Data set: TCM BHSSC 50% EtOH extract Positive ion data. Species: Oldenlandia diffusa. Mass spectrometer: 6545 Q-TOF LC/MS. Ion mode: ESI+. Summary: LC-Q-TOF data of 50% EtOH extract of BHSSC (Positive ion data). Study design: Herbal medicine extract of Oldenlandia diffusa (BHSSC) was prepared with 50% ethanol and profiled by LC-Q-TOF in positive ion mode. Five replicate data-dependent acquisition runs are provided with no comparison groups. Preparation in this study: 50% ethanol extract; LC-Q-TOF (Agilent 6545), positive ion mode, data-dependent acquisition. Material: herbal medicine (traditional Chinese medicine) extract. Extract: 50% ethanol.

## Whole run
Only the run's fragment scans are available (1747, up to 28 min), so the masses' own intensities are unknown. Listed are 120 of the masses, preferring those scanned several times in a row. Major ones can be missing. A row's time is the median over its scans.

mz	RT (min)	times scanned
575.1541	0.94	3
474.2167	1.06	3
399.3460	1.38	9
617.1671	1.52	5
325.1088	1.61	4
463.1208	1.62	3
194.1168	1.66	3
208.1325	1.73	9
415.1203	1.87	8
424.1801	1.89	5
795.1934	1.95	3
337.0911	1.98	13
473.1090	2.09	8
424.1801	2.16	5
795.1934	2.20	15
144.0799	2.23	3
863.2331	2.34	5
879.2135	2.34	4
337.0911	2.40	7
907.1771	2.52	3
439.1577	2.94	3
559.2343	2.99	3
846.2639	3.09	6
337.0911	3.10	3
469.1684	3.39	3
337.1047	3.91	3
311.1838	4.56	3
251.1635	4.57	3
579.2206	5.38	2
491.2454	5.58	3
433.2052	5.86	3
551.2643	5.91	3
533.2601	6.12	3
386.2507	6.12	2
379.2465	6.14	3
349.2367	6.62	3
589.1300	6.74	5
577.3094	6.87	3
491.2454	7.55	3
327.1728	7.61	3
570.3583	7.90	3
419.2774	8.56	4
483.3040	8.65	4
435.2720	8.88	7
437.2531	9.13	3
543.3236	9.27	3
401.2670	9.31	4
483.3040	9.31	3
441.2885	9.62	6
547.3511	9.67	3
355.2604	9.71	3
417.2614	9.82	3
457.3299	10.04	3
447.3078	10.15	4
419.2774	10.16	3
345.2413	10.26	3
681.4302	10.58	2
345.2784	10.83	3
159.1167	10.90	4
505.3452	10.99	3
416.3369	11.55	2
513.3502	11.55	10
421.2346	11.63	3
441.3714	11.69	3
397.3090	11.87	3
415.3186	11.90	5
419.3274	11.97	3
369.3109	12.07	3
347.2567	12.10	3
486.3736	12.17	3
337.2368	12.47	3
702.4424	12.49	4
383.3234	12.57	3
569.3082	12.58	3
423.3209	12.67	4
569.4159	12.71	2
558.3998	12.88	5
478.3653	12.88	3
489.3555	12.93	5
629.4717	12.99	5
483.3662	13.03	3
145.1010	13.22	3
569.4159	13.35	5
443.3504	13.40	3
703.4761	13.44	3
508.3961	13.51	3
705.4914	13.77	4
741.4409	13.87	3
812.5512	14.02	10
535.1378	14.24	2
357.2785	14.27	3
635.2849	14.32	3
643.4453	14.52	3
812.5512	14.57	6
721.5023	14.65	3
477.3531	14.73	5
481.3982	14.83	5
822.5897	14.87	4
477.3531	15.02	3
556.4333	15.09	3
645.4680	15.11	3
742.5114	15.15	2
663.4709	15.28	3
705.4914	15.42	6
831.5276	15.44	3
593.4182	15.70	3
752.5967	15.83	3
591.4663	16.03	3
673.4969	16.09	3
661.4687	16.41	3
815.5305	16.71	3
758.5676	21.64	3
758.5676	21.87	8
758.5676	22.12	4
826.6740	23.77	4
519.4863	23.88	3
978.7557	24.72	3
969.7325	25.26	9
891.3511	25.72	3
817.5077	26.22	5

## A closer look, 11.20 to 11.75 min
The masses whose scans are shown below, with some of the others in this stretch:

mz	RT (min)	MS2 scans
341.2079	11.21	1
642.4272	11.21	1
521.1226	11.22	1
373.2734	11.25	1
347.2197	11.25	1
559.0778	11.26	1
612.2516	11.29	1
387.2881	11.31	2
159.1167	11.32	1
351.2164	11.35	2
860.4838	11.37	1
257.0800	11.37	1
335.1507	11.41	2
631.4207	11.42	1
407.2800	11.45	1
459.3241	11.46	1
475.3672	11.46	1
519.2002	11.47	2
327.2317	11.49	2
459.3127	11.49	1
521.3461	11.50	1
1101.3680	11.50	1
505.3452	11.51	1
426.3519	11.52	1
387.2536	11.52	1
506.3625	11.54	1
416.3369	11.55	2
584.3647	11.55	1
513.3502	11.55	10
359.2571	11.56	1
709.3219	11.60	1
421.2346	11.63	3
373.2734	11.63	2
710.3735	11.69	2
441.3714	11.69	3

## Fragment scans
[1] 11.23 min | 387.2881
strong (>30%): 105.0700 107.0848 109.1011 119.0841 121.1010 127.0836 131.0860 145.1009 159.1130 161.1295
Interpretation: Ion formula probably C25H39O3+.
Annotated peaks: 145.1009: C11H13+ | 131.0860: C10H11+ | 119.0841: C9H11+ | 109.1011: C8H13+ | 107.0848: C8H11+ | 105.0700: C8H9+

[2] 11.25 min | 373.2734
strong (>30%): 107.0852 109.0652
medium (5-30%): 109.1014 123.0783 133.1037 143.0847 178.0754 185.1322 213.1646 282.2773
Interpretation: The ion is C24H37O3+. Class: Steroids and steroid derivatives.
Annotated peaks: 213.1646: C16H21+ (C8H16O3 lost) | 185.1322: C14H17+ (C10H20O3 lost) | 143.0847: C11H11+ | 109.1014: C8H13+ | 109.0652: C7H9O+ | 107.0852: C8H11+

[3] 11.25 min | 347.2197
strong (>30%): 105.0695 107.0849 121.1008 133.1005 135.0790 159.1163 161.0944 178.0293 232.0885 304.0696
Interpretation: C21H31O4+; most likely C21H30O4 as [M+H]+. No structure assigned.
Annotated peaks: 161.0944: C11H13O+ (C10H18O3 lost) | 159.1163: C12H15+ (C9H16O4 lost) | 135.0790: C9H11O+ | 107.0849: C8H11+ | 105.0695: C8H9+

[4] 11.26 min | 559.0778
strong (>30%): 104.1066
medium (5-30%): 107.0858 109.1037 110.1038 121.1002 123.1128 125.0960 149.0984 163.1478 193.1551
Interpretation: Fragments with one fitting formula: 163.1478 C12H19+, 107.0858 C8H11+, 104.1066 C5H14NO+. Possible markers: 104.1066 (choline). No confident formula. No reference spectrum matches.

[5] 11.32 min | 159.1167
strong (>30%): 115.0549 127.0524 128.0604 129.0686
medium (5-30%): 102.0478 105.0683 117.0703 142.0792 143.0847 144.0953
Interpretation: The ion is C12H15+.

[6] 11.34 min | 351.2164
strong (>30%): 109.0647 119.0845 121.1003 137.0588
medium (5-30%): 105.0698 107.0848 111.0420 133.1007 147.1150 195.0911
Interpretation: C20H31O5+; most likely C20H30O5 as [M+H]+. No structure assigned.
Annotated peaks: 147.1150: C11H15+ | 137.0588: C8H9O2+ | 119.0845: C9H11+ | 109.0647: C7H9O+ | 107.0848: C8H11+ | 105.0698: C8H9+

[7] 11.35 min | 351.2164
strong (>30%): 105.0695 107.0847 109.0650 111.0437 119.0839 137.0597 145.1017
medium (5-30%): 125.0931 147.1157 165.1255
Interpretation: C20H31O5+; most likely C20H30O5 as [M+H]+. No structure assigned.
Annotated peaks: 165.1255: C11H17O+ (C9H14O4 lost) | 147.1157: C11H15+ | 145.1017: C11H13+ | 137.0597: C8H9O2+ | 119.0839: C9H11+ | 111.0437: C6H7O2+ | 109.0650: C7H9O+ | 107.0847: C8H11+ | 105.0695: C8H9+
Chance of each structure for C20H30O5 [M+H]+: Chalcolactone, CC1CC(C)C(O)C(C)C(=O)CC(=O)OC(C)C(C)C=CC=CC1=O: 0.36 | Andrographolide, C=C1CCC2C(C)(CO)C(O)CCC2(C)C1CC=C1C(=O)OCC1O: 0.03 | something else: 0.61

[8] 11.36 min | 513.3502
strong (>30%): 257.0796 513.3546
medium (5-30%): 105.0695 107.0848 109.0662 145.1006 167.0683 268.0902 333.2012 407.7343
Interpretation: Fragments with one fitting formula: 145.1006 C11H13+, 105.0695 C8H9+. No confident formula. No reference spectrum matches.

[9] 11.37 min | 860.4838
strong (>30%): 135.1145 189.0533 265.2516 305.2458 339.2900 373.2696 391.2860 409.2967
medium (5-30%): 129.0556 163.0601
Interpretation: No confident formula. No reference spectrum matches.

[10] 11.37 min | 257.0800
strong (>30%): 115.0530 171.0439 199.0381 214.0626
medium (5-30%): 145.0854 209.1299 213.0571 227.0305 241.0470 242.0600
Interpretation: C15H13O4+; most likely C15H12O4 as [M+H]+. No structure assigned.
Annotated peaks: 241.0470: C14H9O4+ (CH4 lost) | 199.0381: C12H7O3+ (C3H6O lost) | 171.0439: C11H7O2+ (C4H6O2 lost) | 115.0530: C9H7+ (C6H6O4 lost)

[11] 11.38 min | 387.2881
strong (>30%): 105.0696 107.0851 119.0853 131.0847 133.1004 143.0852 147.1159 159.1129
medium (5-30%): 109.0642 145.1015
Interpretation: Ion formula probably C25H39O3+.
Annotated peaks: 147.1159: C11H15+ | 145.1015: C11H13+ | 143.0852: C11H11+ | 131.0847: C10H11+ | 119.0853: C9H11+ | 109.0642: C7H9O+ | 107.0851: C8H11+ | 105.0696: C8H9+

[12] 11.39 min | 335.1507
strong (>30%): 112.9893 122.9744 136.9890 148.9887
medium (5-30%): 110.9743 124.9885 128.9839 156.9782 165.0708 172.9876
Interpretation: Tentative formulas, best first: C15H27O6S+ 0.28. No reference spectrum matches.

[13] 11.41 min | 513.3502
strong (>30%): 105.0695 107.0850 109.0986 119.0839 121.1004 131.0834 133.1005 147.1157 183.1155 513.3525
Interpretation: Fragments with one fitting formula: 107.0850 C8H11+, 105.0695 C8H9+. No confident formula. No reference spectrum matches.

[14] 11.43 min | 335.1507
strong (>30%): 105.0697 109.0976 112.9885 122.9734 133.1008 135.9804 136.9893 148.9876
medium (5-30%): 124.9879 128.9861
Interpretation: Fragments with one fitting formula: 105.0697 C8H9+. No confident formula. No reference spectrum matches.

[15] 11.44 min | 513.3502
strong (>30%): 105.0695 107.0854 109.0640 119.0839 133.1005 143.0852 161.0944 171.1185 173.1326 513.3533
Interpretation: Fragments with one fitting formula: 173.1326 C13H17+, 143.0852 C11H11+, 107.0854 C8H11+, 105.0695 C8H9+. No confident formula. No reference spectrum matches.

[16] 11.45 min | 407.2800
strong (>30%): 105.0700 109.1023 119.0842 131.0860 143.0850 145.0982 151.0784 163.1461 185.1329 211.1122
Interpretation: Ion formula probably C24H39O5+.
Annotated peaks: 211.1122: C15H15O+ | 185.1329: C14H17+ | 163.1461: C12H19+ | 143.0850: C11H11+ | 131.0860: C10H11+ | 119.0842: C9H11+ | 105.0700: C8H9+

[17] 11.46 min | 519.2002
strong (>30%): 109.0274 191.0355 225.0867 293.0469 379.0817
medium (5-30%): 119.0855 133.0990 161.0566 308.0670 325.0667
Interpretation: Fragments with one fitting formula: 119.0855 C9H11+. No confident formula. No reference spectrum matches.

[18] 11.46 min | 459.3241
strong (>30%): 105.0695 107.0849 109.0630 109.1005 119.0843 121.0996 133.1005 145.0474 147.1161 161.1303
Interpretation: Ion formula probably C30H44NaO2+. This ion alone may not settle the call.
Annotated peaks: 147.1161: C11H15+ | 119.0843: C9H11+ | 109.1005: C8H13+ | 107.0849: C8H11+ | 105.0695: C8H9+

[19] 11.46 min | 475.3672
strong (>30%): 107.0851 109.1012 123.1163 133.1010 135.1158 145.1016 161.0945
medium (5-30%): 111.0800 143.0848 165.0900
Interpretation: Fragments with one fitting formula: 145.1016 C11H13+, 143.0848 C11H11+, 123.1163 C9H15+, 109.1012 C8H13+, 107.0851 C8H11+. No confident formula. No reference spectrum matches.

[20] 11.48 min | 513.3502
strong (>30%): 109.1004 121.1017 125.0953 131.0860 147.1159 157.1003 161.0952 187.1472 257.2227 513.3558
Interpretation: Fragments with one fitting formula: 131.0860 C10H11+. No confident formula. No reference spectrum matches.

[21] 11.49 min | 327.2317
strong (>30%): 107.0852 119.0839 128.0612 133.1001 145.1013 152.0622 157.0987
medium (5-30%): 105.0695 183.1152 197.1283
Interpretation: The ion is C22H31O2+.
Annotated peaks: 183.1152: C14H15+ (C8H16O2 lost) | 145.1013: C11H13+ (C11H18O2 lost) | 119.0839: C9H11+ | 107.0852: C8H11+ | 105.0695: C8H9+
Chance of each structure for C22H30O2 [M+H]+: 3b-Hydroxydesogestrel, C#CC1(O)CCC2C3CCC4=CC(O)CCC4C3C(=C)CC21CC: 0.15 | Anordiol, C#CC1(O)CC2CCC3C(CCC4(C)C3CCC4(O)C#C)C2(C)C1: 0.03 | something else: 0.82

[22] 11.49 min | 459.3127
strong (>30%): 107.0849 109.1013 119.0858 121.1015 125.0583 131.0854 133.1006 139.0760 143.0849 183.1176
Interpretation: Fragments with one fitting formula: 143.0849 C11H11+, 131.0854 C10H11+, 119.0858 C9H11+, 109.1013 C8H13+. No confident formula. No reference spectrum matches.

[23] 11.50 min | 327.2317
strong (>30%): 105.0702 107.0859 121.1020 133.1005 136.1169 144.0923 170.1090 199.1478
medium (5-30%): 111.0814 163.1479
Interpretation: C22H31O2+; most likely C22H30O2 as [M+H]+. No structure assigned.
Annotated peaks: 199.1478: C15H19+ (C7H12O2 lost) | 163.1479: C12H19+ (C10H12O2 lost) | 111.0814: C7H11O+ | 107.0859: C8H11+ | 105.0702: C8H9+
Chance of each structure for C22H30O2 [M+H]+: CC(C=CC1=C(C)C2CCC2CC1(C)C)=CC=CC(C)=CC(=O)O: 0.19 | CC(C=CC1=CC(C)(C)C2CC1C2(C)C)=CC=CC(C)=CC(=O)O: 0.05 | C=C1CC23CC1(C)C(C)C=C2C12CCC(C)C(C)(C(=O)O1)C2C3C: 0.05 | CC(=CC=CC(C)=CC(=O)O)C=C1CCCC(C2CC2)=C1C(C)C: 0.03 | something else: 0.68

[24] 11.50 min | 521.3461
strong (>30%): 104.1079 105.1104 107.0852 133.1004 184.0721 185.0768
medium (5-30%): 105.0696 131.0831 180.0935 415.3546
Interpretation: Fragments with one fitting formula: 107.0852 C8H11+, 105.0696 C8H9+, 104.1079 C5H14NO+. Possible markers: 104.1079 (choline). No confident formula. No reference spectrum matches.

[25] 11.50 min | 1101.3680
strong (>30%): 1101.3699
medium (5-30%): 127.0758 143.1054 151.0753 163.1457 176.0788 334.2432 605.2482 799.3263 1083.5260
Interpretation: Fragments with one fitting formula: 127.0758 C7H11O2+. No confident formula. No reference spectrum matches.

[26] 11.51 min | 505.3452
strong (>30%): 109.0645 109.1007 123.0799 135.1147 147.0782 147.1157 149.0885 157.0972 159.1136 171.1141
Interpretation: Fragments with one fitting formula: 109.1007 C8H13+. No confident formula. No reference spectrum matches.

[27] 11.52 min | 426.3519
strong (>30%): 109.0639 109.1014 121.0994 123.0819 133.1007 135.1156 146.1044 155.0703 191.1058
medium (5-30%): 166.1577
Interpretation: Fragments with one fitting formula: 109.1014 C8H13+. No confident formula. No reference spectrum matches.

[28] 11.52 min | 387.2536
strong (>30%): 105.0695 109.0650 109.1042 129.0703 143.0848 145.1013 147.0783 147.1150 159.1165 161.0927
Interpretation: Ion formula probably C24H35O4+.
Annotated peaks: 159.1165: C12H15+ | 147.1150: C11H15+ | 145.1013: C11H13+ | 143.0848: C11H11+ | 129.0703: C10H9+ | 109.0650: C7H9O+ | 105.0695: C8H9+

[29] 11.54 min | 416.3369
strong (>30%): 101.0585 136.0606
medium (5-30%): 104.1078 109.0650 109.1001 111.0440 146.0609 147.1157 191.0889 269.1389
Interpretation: Ion formula probably C23H46NO5+. This scan alone may not settle the call.
Annotated peaks: 147.1157: C11H15+ | 146.0609: C9H8NO+ | 136.0606: C4H10NO4+ | 111.0440: C6H7O2+ | 109.1001: C8H13+ | 109.0650: C7H9O+ | 104.1078: C5H14NO+ | 101.0585: C5H9O2+

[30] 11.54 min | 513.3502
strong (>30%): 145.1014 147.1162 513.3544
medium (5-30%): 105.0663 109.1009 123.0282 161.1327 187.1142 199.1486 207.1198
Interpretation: Fragments with one fitting formula: 161.1327 C12H17+, 147.1162 C11H15+, 145.1014 C11H13+, 109.1009 C8H13+. No confident formula. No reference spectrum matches.

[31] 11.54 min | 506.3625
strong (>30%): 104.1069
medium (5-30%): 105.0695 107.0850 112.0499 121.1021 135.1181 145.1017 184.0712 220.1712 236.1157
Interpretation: Ion formula probably C26H53NO6P+. Class: Glycerophospholipids.
Annotated peaks: 184.0712: C5H15NO4P+ | 145.1017: C11H13+ | 107.0850: C8H11+ | 105.0695: C8H9+ | 104.1069: C5H14NO+

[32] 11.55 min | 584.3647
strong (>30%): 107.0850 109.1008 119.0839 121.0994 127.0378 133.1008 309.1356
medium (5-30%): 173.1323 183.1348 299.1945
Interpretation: Fragments with one fitting formula: 173.1323 C13H17+, 109.1008 C8H13+, 107.0850 C8H11+. No confident formula. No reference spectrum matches.

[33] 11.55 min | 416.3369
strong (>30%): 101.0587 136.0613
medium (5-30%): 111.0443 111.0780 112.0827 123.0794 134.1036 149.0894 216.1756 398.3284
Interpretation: Ion formula probably C23H46NO5+.
Annotated peaks: 398.3284: C23H44NO4+ (H2O lost) | 216.1756: C15H22N+ | 136.0613: C4H10NO4+ | 123.0794: C8H11O+ | 111.0443: C6H7O2+ | 101.0587: C5H9O2+

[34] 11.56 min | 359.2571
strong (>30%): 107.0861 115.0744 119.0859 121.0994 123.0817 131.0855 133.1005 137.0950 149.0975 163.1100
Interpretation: Ion formula probably C23H35O3+.
Annotated peaks: 163.1100: C11H15O+ (C12H20O2 lost) | 137.0950: C9H13O+ | 131.0855: C10H11+ | 119.0859: C9H11+ | 115.0744: C6H11O2+ | 107.0861: C8H11+

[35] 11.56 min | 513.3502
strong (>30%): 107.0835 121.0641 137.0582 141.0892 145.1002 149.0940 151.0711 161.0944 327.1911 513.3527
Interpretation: No confident formula. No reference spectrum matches.

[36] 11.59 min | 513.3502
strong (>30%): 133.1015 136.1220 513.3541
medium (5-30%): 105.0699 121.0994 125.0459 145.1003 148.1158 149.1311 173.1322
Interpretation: Fragments with one fitting formula: 173.1322 C13H17+, 105.0699 C8H9+. No confident formula. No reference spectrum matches.

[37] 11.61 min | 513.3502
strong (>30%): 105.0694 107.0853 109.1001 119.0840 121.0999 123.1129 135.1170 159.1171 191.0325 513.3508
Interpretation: Fragments with one fitting formula: 159.1171 C12H15+, 135.1170 C10H15+, 107.0853 C8H11+, 105.0694 C8H9+. No confident formula. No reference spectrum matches.

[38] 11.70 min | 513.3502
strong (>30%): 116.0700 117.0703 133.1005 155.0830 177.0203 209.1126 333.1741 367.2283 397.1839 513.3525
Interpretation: Fragments with one fitting formula: 117.0703 C9H9+, 116.0700 C5H10NO2+. No confident formula. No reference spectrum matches.

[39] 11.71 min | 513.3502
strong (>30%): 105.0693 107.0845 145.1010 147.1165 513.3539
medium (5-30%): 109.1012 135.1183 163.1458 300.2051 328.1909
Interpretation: Fragments with one fitting formula: 147.1165 C11H15+, 145.1010 C11H13+, 109.1012 C8H13+, 105.0693 C8H9+. No confident formula. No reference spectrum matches.

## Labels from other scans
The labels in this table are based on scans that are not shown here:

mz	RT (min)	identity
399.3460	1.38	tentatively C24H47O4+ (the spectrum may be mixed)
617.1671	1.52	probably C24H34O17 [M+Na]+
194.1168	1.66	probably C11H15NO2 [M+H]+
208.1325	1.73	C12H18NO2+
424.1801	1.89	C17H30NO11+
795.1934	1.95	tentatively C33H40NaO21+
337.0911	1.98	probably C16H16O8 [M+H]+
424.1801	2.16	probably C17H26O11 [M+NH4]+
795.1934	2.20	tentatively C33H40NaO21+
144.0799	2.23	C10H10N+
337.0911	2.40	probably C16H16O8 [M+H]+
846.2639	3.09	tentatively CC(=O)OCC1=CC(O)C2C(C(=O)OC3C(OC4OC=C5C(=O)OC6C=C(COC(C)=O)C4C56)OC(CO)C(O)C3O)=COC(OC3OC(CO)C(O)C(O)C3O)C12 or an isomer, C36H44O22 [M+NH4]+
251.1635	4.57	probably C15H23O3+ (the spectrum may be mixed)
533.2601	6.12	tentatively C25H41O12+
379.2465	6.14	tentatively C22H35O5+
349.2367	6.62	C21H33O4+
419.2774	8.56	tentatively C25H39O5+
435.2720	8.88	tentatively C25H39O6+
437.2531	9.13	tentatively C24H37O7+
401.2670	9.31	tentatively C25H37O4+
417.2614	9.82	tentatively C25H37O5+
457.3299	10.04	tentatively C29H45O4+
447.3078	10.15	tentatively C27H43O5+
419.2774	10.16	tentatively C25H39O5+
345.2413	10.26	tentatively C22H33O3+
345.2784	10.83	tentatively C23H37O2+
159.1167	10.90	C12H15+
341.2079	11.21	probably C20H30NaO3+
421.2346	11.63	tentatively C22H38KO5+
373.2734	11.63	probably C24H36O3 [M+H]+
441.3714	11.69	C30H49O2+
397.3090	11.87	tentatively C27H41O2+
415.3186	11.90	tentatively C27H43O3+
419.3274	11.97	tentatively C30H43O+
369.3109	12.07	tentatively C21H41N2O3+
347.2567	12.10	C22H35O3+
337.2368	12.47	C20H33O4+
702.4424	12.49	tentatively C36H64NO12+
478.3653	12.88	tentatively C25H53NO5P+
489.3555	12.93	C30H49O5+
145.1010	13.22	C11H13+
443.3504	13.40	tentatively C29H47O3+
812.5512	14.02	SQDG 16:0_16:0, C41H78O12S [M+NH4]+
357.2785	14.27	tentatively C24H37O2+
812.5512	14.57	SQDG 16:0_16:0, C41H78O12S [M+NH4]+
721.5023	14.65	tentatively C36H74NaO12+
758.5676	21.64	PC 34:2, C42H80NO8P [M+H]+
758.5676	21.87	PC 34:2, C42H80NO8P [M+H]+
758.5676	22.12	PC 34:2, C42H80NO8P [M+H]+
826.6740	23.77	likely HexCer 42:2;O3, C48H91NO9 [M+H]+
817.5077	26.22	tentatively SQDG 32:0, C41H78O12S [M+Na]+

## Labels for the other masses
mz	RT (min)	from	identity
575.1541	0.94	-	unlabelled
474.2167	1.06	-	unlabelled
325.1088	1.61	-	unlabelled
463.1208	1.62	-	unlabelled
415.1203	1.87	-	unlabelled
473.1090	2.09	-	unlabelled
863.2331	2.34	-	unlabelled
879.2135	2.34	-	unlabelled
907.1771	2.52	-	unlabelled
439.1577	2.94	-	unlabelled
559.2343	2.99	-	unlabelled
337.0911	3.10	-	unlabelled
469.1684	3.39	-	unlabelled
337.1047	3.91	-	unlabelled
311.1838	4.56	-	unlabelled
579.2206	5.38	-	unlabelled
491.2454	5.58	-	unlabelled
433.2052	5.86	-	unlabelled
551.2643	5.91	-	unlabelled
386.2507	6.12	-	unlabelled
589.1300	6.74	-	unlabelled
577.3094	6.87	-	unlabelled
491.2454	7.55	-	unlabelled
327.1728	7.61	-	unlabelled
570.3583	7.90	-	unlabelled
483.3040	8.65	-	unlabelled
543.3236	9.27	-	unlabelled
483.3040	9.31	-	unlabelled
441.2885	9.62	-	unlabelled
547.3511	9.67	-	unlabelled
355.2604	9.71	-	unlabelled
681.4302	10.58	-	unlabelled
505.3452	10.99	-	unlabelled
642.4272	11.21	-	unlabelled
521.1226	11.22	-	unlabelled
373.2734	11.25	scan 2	C24H37O3+
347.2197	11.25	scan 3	probably C21H30O4 [M+H]+
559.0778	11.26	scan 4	unlabelled
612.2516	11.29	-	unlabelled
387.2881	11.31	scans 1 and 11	tentatively C25H39O3+
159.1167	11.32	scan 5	probably C12H15+
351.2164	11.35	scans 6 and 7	probably C20H30O5 [M+H]+
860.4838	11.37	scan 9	unlabelled
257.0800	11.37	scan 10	probably C15H12O4 [M+H]+
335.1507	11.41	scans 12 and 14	unlabelled
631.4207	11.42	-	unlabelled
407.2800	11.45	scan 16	tentatively C24H39O5+
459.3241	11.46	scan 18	tentatively C30H44NaO2+
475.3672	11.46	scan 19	unlabelled
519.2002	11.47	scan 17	unlabelled
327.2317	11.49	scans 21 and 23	probably C22H30O2 [M+H]+
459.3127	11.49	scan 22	unlabelled
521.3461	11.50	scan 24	unlabelled
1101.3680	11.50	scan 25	unlabelled
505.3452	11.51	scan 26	unlabelled
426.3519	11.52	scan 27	unlabelled
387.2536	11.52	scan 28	tentatively C24H35O4+
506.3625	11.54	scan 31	tentatively C26H53NO6P+
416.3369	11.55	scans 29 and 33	tentatively C23H46NO5+
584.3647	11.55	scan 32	unlabelled
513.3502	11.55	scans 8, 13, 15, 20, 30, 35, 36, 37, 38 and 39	unlabelled
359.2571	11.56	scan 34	tentatively C23H35O3+
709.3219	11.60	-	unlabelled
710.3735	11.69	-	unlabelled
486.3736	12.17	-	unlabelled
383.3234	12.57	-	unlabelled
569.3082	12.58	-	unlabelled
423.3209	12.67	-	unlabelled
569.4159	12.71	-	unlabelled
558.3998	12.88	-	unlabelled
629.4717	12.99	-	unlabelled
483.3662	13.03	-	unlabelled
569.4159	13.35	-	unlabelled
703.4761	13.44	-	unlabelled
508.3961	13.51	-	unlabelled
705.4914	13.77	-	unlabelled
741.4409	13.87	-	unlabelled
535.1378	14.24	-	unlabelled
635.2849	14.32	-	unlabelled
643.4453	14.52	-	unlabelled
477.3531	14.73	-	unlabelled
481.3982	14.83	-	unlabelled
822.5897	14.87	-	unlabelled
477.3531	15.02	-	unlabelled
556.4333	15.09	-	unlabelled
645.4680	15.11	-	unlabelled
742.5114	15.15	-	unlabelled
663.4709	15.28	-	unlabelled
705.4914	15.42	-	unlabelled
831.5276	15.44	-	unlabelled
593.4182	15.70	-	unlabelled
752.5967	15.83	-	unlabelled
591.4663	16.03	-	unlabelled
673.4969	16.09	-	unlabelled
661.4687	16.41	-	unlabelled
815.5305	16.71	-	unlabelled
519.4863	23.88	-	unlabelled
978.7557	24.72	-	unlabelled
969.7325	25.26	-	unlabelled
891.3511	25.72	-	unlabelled